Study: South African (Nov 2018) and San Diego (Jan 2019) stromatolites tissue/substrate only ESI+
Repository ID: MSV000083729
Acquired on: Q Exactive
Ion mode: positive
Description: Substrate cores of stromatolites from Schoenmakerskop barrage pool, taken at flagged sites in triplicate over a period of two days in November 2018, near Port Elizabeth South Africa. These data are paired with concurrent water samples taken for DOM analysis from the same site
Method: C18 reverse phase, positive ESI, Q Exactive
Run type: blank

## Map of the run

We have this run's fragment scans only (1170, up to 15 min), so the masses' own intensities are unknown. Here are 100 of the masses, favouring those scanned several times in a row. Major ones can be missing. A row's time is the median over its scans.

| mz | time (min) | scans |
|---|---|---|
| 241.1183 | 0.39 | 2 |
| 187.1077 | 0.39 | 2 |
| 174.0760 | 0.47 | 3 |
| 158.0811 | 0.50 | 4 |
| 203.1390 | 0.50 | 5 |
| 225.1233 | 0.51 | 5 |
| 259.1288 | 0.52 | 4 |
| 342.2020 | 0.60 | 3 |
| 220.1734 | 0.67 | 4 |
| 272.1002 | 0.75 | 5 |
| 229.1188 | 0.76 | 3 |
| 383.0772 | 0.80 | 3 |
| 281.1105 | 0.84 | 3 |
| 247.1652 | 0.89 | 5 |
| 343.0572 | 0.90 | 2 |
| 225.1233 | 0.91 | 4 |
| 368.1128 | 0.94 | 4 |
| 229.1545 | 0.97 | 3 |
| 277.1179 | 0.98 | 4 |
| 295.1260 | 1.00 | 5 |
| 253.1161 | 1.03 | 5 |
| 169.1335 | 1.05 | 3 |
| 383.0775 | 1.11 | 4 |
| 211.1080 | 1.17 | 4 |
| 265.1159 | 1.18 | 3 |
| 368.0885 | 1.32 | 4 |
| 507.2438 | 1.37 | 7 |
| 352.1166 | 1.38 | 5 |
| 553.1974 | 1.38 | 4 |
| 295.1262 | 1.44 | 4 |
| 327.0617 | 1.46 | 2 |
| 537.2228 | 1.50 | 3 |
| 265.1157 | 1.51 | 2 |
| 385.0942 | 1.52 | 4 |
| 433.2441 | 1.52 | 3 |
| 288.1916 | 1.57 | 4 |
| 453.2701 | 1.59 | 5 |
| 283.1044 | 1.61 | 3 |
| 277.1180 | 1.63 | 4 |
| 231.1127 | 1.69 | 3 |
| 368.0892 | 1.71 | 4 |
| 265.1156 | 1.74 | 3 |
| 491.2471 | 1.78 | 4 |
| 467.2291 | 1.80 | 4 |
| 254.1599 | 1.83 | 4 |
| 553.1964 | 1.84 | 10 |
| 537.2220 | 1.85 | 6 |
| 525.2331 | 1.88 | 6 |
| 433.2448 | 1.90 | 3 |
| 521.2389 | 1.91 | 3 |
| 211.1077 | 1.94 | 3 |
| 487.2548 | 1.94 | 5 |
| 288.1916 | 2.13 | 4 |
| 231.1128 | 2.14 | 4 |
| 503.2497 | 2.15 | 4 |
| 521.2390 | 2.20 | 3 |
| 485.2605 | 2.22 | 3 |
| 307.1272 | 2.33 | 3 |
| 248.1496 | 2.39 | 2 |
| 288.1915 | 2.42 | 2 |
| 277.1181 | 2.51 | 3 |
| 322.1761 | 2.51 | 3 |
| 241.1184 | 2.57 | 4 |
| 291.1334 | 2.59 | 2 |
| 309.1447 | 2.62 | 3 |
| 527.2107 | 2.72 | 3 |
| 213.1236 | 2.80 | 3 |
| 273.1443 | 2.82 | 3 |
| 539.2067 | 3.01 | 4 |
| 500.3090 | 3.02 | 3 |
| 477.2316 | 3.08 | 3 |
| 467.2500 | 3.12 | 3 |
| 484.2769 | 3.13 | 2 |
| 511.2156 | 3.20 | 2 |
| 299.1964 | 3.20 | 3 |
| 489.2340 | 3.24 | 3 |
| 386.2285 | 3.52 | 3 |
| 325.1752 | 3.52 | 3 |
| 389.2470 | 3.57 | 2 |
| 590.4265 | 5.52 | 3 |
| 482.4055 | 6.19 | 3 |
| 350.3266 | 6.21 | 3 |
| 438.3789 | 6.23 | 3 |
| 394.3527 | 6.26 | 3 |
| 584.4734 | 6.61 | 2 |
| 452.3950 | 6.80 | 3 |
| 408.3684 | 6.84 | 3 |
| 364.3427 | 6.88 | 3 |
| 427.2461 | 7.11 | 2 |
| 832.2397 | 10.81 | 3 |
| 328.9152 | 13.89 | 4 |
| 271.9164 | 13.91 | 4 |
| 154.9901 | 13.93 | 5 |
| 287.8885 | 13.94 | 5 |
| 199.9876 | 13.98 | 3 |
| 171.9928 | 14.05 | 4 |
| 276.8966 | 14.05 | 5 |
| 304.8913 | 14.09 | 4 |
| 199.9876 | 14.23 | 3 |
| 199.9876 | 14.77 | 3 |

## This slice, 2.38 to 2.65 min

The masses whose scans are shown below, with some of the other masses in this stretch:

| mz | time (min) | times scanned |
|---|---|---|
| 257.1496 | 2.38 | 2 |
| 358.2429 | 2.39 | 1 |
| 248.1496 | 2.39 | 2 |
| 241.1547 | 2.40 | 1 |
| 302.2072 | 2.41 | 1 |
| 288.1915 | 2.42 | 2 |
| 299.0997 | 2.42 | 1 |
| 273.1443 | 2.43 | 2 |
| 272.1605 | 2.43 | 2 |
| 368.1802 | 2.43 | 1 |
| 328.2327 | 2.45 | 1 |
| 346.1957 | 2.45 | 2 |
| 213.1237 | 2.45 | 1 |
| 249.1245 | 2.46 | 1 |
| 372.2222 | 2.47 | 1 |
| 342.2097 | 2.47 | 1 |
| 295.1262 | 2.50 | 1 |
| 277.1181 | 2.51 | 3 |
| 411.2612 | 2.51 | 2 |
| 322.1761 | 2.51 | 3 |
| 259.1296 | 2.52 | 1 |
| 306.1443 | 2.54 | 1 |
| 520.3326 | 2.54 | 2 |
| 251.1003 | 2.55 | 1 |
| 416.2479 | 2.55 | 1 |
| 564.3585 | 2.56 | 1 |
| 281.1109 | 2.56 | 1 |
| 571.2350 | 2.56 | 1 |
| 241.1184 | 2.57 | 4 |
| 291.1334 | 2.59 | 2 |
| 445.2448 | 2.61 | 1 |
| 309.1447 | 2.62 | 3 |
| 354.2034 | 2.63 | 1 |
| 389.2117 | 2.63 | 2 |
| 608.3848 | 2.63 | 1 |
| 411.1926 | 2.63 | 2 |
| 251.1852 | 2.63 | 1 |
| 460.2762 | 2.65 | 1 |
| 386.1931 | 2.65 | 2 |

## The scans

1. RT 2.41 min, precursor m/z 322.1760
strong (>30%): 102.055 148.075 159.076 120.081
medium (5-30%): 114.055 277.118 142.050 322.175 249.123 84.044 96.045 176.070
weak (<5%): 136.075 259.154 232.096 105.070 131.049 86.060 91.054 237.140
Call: C16H24N3O4+; most likely C16H23N3O4 as [M+H]+. No structure assigned. (p = 0.88). Likely class: Carboxylic acids and derivatives.
Fragment ions: 84.044: C4H6NO+; 96.045: C5H6NO+; 102.055: C4H8NO2+; 114.055: C5H8NO2+; 120.081: C8H10N+; 142.050: C6H8NO3+; 148.075: C9H10NO+; 159.076: C6H11N2O3+; 176.070: C10H10NO2+; 249.123: C13H17N2O3+ (loss of C3H7NO); 277.118: C14H17N2O4+ (loss of C2H7N); 322.175: C16H24N3O4+ (precursor)
Ranked candidates for C16H23N3O4 [M+H]+: CN(C)C(=O)C(Cc1ccccc1)NC(=O)C1NCC(O)C1O (in silico) 0.15; CCNC(=O)C(Cc1ccccc1)NC(=O)C(N)CCC(=O)O (in silico) 0.03; other 0.82

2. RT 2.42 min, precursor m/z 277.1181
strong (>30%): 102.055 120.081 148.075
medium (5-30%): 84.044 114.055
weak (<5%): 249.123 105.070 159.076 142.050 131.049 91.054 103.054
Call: Ion formula C14H17N2O4+; adduct and structure open. (p = 1.00). Likely class: Carboxylic acids and derivatives.
Fragment ions: 84.044: C4H6NO+; 102.055: C4H8NO2+; 105.070: C8H9+; 114.055: C5H8NO2+; 120.081: C8H10N+; 131.049: C9H7O+; 142.050: C6H8NO3+; 148.075: C9H10NO+; 159.076: C6H11N2O3+; 249.123: C13H17N2O3+ (loss of CO)

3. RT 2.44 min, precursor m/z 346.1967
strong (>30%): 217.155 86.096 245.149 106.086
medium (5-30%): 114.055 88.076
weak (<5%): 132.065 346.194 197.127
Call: Precursor loses C5H7NO3 to 217.155. Ranked ion formulas (unconfirmed): C15H28N3O6+ 0.54. Top candidate: [M+H]+ of C15H27N3O6. Under C15H28N3O6+: fragments: 245.149 C11H21N2O4+, 217.155 C10H21N2O3+, 132.065 C5H10NO3+, 114.055 C5H8NO2+, 106.086 C4H12NO2+, 88.076 C4H10NO+, 86.096 C5H12N+.

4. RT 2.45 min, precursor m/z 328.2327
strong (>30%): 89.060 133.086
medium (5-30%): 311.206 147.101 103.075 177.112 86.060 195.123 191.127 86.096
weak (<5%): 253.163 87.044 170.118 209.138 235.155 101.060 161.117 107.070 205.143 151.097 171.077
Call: C14H34NO7+; most likely C14H30O7 as [M+NH4]+. No structure assigned. (p = 0.99). Likely class: Organooxygen compounds.
Fragment ions: 87.044: C4H7O2+; 89.060: C4H9O2+; 103.075: C5H11O2+; 133.086: C6H13O3+; 147.101: C7H15O3+; 170.118: C9H16NO2+; 177.112: C8H17O4+; 195.123: C8H19O5+; 253.163: C11H25O6+ (loss of C3H9NO); 311.206: C14H31O7+ (loss of NH3)
Ranked candidates for C14H30O7 [M+NH4]+: OCCCOCCOCCOCCOCCOCCCO 0.10; OCCCOCCCOCCOCCOCCOCCO (in silico) 0.05; CC(O)COC(C)COCCOCCOCCOCCO (in silico) 0.04; other 0.81

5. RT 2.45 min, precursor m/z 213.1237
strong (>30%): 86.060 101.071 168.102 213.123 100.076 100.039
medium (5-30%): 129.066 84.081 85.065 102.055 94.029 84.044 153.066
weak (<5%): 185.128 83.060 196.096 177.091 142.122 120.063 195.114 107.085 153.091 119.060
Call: Ion formula C10H17N2O3+; adduct and structure open. (p = 0.98).
Fragment ions: 84.044: C4H6NO+; 84.081: C5H10N+; 85.065: C5H9O+; 86.060: C4H8NO+; 94.029: C5H4NO+; 100.039: C4H6NO2+; 100.076: C5H10NO+; 101.071: C4H9N2O+; 102.055: C4H8NO2+; 129.066: C5H9N2O2+ (loss of C5H8O); 153.066: C7H9N2O2+ (loss of C3H8O); 168.102: C9H14NO2+ (loss of CH3NO); 185.128: C9H17N2O2+ (loss of CO); 213.123: C10H17N2O3+ (precursor)

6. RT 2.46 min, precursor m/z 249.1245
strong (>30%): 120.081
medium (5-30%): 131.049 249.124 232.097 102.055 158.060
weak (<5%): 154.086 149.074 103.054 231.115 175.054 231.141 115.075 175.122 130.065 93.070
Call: Precursor loses NH3 to 232.097, C5H7NO3 to 120.081. Ranked ion formulas (unconfirmed): C13H17N2O3+ 0.80. Top candidate: [M+H]+ of C13H16N2O3. Under C13H17N2O3+: assigned ions: 232.097 C13H14NO3+, 158.060 C10H8NO+, 154.086 C8H12NO2+, 131.049 C9H7O+, 120.081 C8H10N+, 103.054 C8H7+, 102.055 C4H8NO2+. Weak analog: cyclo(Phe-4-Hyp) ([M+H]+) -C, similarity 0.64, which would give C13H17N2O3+.

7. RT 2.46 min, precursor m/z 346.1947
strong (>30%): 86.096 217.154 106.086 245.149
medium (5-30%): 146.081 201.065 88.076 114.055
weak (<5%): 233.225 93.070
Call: Small ions: 146.081 C6H12NO3+, 114.055 C5H8NO2+, 106.086 C4H12NO2+, 88.076 C4H10NO+, 86.096 C5H12N+. Commonly read as 86.096 (leucine or isoleucine immonium), though other structures fit.

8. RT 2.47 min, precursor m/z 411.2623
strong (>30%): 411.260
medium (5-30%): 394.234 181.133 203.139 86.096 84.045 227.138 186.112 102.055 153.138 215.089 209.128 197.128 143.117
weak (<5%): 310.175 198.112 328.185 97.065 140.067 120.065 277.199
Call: Small ions: 153.138 C9H17N2+, 120.065 C4H10NO3+, 102.055 C4H8NO2+, 97.065 C6H9O+, 86.096 C5H12N+, 84.045 C4H6NO+. Commonly read as 86.096 (leucine or isoleucine immonium), 84.045 (glutamate or glutamine fragment), though other structures fit. Ranked ion formulas (unconfirmed): C23H36N2NaO3+ 0.23.

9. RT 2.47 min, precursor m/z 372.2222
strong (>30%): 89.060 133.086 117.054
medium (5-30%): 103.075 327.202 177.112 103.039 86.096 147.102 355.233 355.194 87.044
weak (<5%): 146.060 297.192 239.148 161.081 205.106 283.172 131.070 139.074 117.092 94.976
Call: Tentatively COC(=O)COCCOCCOCCOCCOCCOCCO (C15H30O9, [M+NH4]+). (p = 0.70). Likely class: Carboxylic acids and derivatives.
Fragment ions: 87.044: C4H7O2+; 89.060: C4H9O2+; 103.039: C4H7O3+; 103.075: C5H11O2+; 117.054: C5H9O3+; 133.086: C6H13O3+; 147.102: C7H15O3+; 177.112: C8H17O4+; 327.202: C14H31O8+ (loss of CH3NO)
Ranked candidates for C15H30O9 [M+NH4]+: COC(=O)COCCOCCOCCOCCOCCOCCO 0.70; O=C(O)CCOCCOCCOCCOCCOCCOCCO 0.05; other 0.25

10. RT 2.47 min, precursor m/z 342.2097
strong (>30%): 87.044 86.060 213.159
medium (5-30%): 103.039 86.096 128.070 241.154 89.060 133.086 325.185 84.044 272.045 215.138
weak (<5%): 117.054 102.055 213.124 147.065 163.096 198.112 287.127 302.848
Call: Small ions: 133.086 C6H13O3+, 128.070 C6H10NO2+, 103.039 C4H7O3+, 89.060 C4H9O2+, 87.044 C4H7O2+, 86.096 C5H12N+, 86.060 C4H8NO+, 84.044 C4H6NO+. Commonly read as 86.096 (leucine or isoleucine immonium), though other structures fit.

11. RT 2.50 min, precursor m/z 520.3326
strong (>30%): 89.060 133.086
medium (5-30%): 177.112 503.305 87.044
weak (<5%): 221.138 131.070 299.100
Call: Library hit: undecaethylene glycol; C22H46O12; [M+NH4]+; OCCOCCOCCOCCOCCOCCOCCOCCOCCOCCOCCO. (Organooxygen compounds).
Fragment ions: 87.044: C4H7O2+; 89.060: C4H9O2+ from *CCOCCO; 131.070: C6H11O3+; 133.086: C6H13O3+ from *CCOCCOCCO; 177.112: C8H17O4+ from *CCOCCOCCOCCO; 221.138: C10H21O5+ from *CCOCCOCCOCCOCCO; 503.305: C22H47O12+ (loss of NH3)

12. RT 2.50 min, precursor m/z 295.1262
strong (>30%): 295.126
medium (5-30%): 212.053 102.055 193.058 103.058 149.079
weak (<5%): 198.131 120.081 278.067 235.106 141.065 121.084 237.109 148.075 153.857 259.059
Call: Best ion formula, uncertain: C12H20N2NaO5+. (p = 0.69).
Fragment ions: 102.055: C4H8NO2+; 120.081: C8H10N+; 141.065: C6H9N2O2+; 148.075: C9H10NO+; 193.058: C7H10N2NaO3+; 212.053: C7H11NNaO5+ (loss of C5H9N); 237.109: C11H18NaO4+ (loss of CH2N2O); 295.126: C12H20N2NaO5+ (precursor)

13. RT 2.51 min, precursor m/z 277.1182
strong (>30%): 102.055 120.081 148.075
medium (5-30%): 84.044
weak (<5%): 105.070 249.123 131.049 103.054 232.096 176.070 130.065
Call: Ion formula C14H17N2O4+; adduct and structure open. (p = 1.00). Likely class: Carboxylic acids and derivatives.
Fragment ions: 84.044: C4H6NO+; 102.055: C4H8NO2+; 105.070: C8H9+; 120.081: C8H10N+; 148.075: C9H10NO+; 249.123: C13H17N2O3+ (loss of CO)

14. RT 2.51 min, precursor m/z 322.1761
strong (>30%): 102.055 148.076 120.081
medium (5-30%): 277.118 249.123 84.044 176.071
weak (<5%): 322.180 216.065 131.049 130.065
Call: C16H24N3O4+; most likely C16H23N3O4 as [M+H]+. No structure assigned. (p = 0.91). Likely class: Carboxylic acids and derivatives.
Fragment ions: 84.044: C4H6NO+; 102.055: C4H8NO2+; 120.081: C8H10N+; 148.076: C9H10NO+; 176.071: C10H10NO2+; 249.123: C13H17N2O3+ (loss of C3H7NO); 277.118: C14H17N2O4+ (loss of C2H7N)
Ranked candidates for C16H23N3O4 [M+H]+: CN(C)C(=O)C(Cc1ccccc1)NC(=O)C1NCC(O)C1O (in silico) 0.15; CCNC(=O)C(Cc1ccccc1)NC(=O)C(N)CCC(=O)O (in silico) 0.03; other 0.82

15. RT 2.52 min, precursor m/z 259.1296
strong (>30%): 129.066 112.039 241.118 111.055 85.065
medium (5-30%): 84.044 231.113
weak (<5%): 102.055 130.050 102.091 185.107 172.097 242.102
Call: Ion formula C11H19N2O5+; adduct and structure open. (p = 0.97).
Fragment ions: 84.044: C4H6NO+; 85.065: C5H9O+; 111.055: C5H7N2O+; 112.039: C5H6NO2+; 129.066: C5H9N2O2+; 241.118: C11H17N2O4+ (loss of H2O)

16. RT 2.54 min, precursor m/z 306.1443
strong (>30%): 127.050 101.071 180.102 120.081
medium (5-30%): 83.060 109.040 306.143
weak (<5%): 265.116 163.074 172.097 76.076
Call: C15H20N3O4+; most likely C15H19N3O4 as [M+H]+. No structure assigned. (p = 0.89).
Fragment ions: 83.060: C4H7N2+; 101.071: C4H9N2O+; 109.040: C5H5N2O+; 120.081: C8H10N+; 127.050: C5H7N2O2+; 180.102: C10H14NO2+; 306.143: C15H20N3O4+ (precursor)

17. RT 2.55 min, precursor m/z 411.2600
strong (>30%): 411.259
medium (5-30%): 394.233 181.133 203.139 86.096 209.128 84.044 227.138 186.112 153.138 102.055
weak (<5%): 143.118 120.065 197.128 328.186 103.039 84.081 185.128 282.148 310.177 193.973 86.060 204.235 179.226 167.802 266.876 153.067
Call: Ion C20H35N4O5+; neutral C20H34N4O5, RDBE 6; structure open.
Fragment ions: 84.044: C4H6NO+; 84.081: C5H10N+; 86.096: C5H12N+; 102.055: C4H8NO2+; 103.039: C4H7O3+; 120.065: C4H10NO3+; 143.118: C7H15N2O+; 153.138: C9H17N2+; 181.133: C10H17N2O+; 185.128: C9H17N2O2+; 186.112: C9H16NO3+; 197.128: C10H17N2O2+; 203.139: C9H19N2O3+; 209.128: C11H17N2O2+; 227.138: C11H19N2O3+; 282.148: C18H20NO2+; 328.186: C15H26N3O5+ (loss of C5H9N); 394.233: C20H32N3O5+ (loss of NH3); 411.259: C20H35N4O5+ (precursor)

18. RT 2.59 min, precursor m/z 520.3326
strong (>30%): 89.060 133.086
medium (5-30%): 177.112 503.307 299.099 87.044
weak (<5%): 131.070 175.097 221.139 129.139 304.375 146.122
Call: [M+NH4]+ of undecaethylene glycol (C22H46O12); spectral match. OCCOCCOCCOCCOCCOCCOCCOCCOCCOCCOCCO. Belongs to Organic oxygen compounds / Organooxygen compounds.
Fragment ions: 87.044: C4H7O2+; 89.060: C4H9O2+ from *CCOCCO; 131.070: C6H11O3+; 133.086: C6H13O3+ from *CCOCCOCCO; 175.097: C8H15O4+; 177.112: C8H17O4+ from *CCOCCOCCOCCO; 221.139: C10H21O5+ from *CCOCCOCCOCCOCCO; 503.307: C22H47O12+ (loss of NH3)

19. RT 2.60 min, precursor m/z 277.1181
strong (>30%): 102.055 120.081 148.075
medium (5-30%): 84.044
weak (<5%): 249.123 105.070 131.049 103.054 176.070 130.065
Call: Ion formula C14H17N2O4+; adduct and structure open. (p = 1.00). Likely class: Carboxylic acids and derivatives.
Fragment ions: 84.044: C4H6NO+; 102.055: C4H8NO2+; 105.070: C8H9+; 120.081: C8H10N+; 131.049: C9H7O+; 148.075: C9H10NO+; 249.123: C13H17N2O3+ (loss of CO)

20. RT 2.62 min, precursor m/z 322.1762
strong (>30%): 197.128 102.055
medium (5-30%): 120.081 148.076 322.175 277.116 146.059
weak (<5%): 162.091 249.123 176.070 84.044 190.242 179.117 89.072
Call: C16H24N3O4+; most likely C16H23N3O4 as [M+H]+. No structure assigned. (p = 0.78).
Fragment ions: 102.055: C4H8NO2+; 120.081: C8H10N+; 148.076: C9H10NO+; 162.091: C10H12NO+; 176.070: C10H10NO2+; 197.128: C10H17N2O2+; 249.123: C13H17N2O3+ (loss of C3H7NO); 322.175: C16H24N3O4+ (precursor)

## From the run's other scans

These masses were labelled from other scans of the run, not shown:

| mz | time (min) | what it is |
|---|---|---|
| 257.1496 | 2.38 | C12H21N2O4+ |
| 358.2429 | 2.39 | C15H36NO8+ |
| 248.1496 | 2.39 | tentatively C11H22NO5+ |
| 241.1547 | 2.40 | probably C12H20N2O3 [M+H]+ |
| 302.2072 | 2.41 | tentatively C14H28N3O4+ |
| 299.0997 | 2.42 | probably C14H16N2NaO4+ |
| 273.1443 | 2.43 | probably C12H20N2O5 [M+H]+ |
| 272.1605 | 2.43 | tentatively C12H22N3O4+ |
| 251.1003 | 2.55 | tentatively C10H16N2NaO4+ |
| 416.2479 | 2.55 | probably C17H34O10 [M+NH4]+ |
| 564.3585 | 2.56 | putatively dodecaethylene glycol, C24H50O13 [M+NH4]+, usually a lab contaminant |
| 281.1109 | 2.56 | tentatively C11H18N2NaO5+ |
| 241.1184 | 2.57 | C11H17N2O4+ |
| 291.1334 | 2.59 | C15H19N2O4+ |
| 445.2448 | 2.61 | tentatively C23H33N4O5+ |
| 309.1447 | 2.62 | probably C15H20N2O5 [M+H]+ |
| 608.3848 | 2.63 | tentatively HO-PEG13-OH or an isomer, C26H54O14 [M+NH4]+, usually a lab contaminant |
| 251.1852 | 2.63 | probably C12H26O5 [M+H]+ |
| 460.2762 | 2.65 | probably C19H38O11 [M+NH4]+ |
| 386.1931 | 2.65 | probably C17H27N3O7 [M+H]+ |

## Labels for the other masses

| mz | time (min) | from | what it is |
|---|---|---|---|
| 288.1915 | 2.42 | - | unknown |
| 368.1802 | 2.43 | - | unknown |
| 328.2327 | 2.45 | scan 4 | probably C14H30O7 [M+NH4]+ |
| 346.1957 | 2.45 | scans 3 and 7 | unknown |
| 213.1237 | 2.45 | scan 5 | C10H17N2O3+ |
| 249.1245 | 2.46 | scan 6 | unknown |
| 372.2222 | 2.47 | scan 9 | tentatively COC(=O)COCCOCCOCCOCCOCCOCCO, C15H30O9 [M+NH4]+, usually a lab contaminant |
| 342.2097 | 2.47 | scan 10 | unknown |
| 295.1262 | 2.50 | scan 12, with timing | probably [M+Na]+ of the molecule that gives 273.1443 (C12H20N2O5) |
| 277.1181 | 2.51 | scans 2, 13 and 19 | C14H17N2O4+ |
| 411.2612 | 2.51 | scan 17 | C20H35N4O5+ |
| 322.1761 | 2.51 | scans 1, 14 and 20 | probably C16H23N3O4 [M+H]+ |
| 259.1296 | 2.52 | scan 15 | C11H19N2O5+ |
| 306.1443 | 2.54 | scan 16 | probably C15H19N3O4 [M+H]+ |
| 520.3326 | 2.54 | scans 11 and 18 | putatively undecaethylene glycol, C22H46O12 [M+NH4]+, usually a lab contaminant |
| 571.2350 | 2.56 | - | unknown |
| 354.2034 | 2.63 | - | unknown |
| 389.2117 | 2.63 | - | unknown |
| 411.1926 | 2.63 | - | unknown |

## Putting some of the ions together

- At 2.43 min, 2 masses probably come from one molecule, C12H20N2O5: 273.1443 [M+H]+ and 295.1262 [M+Na]+.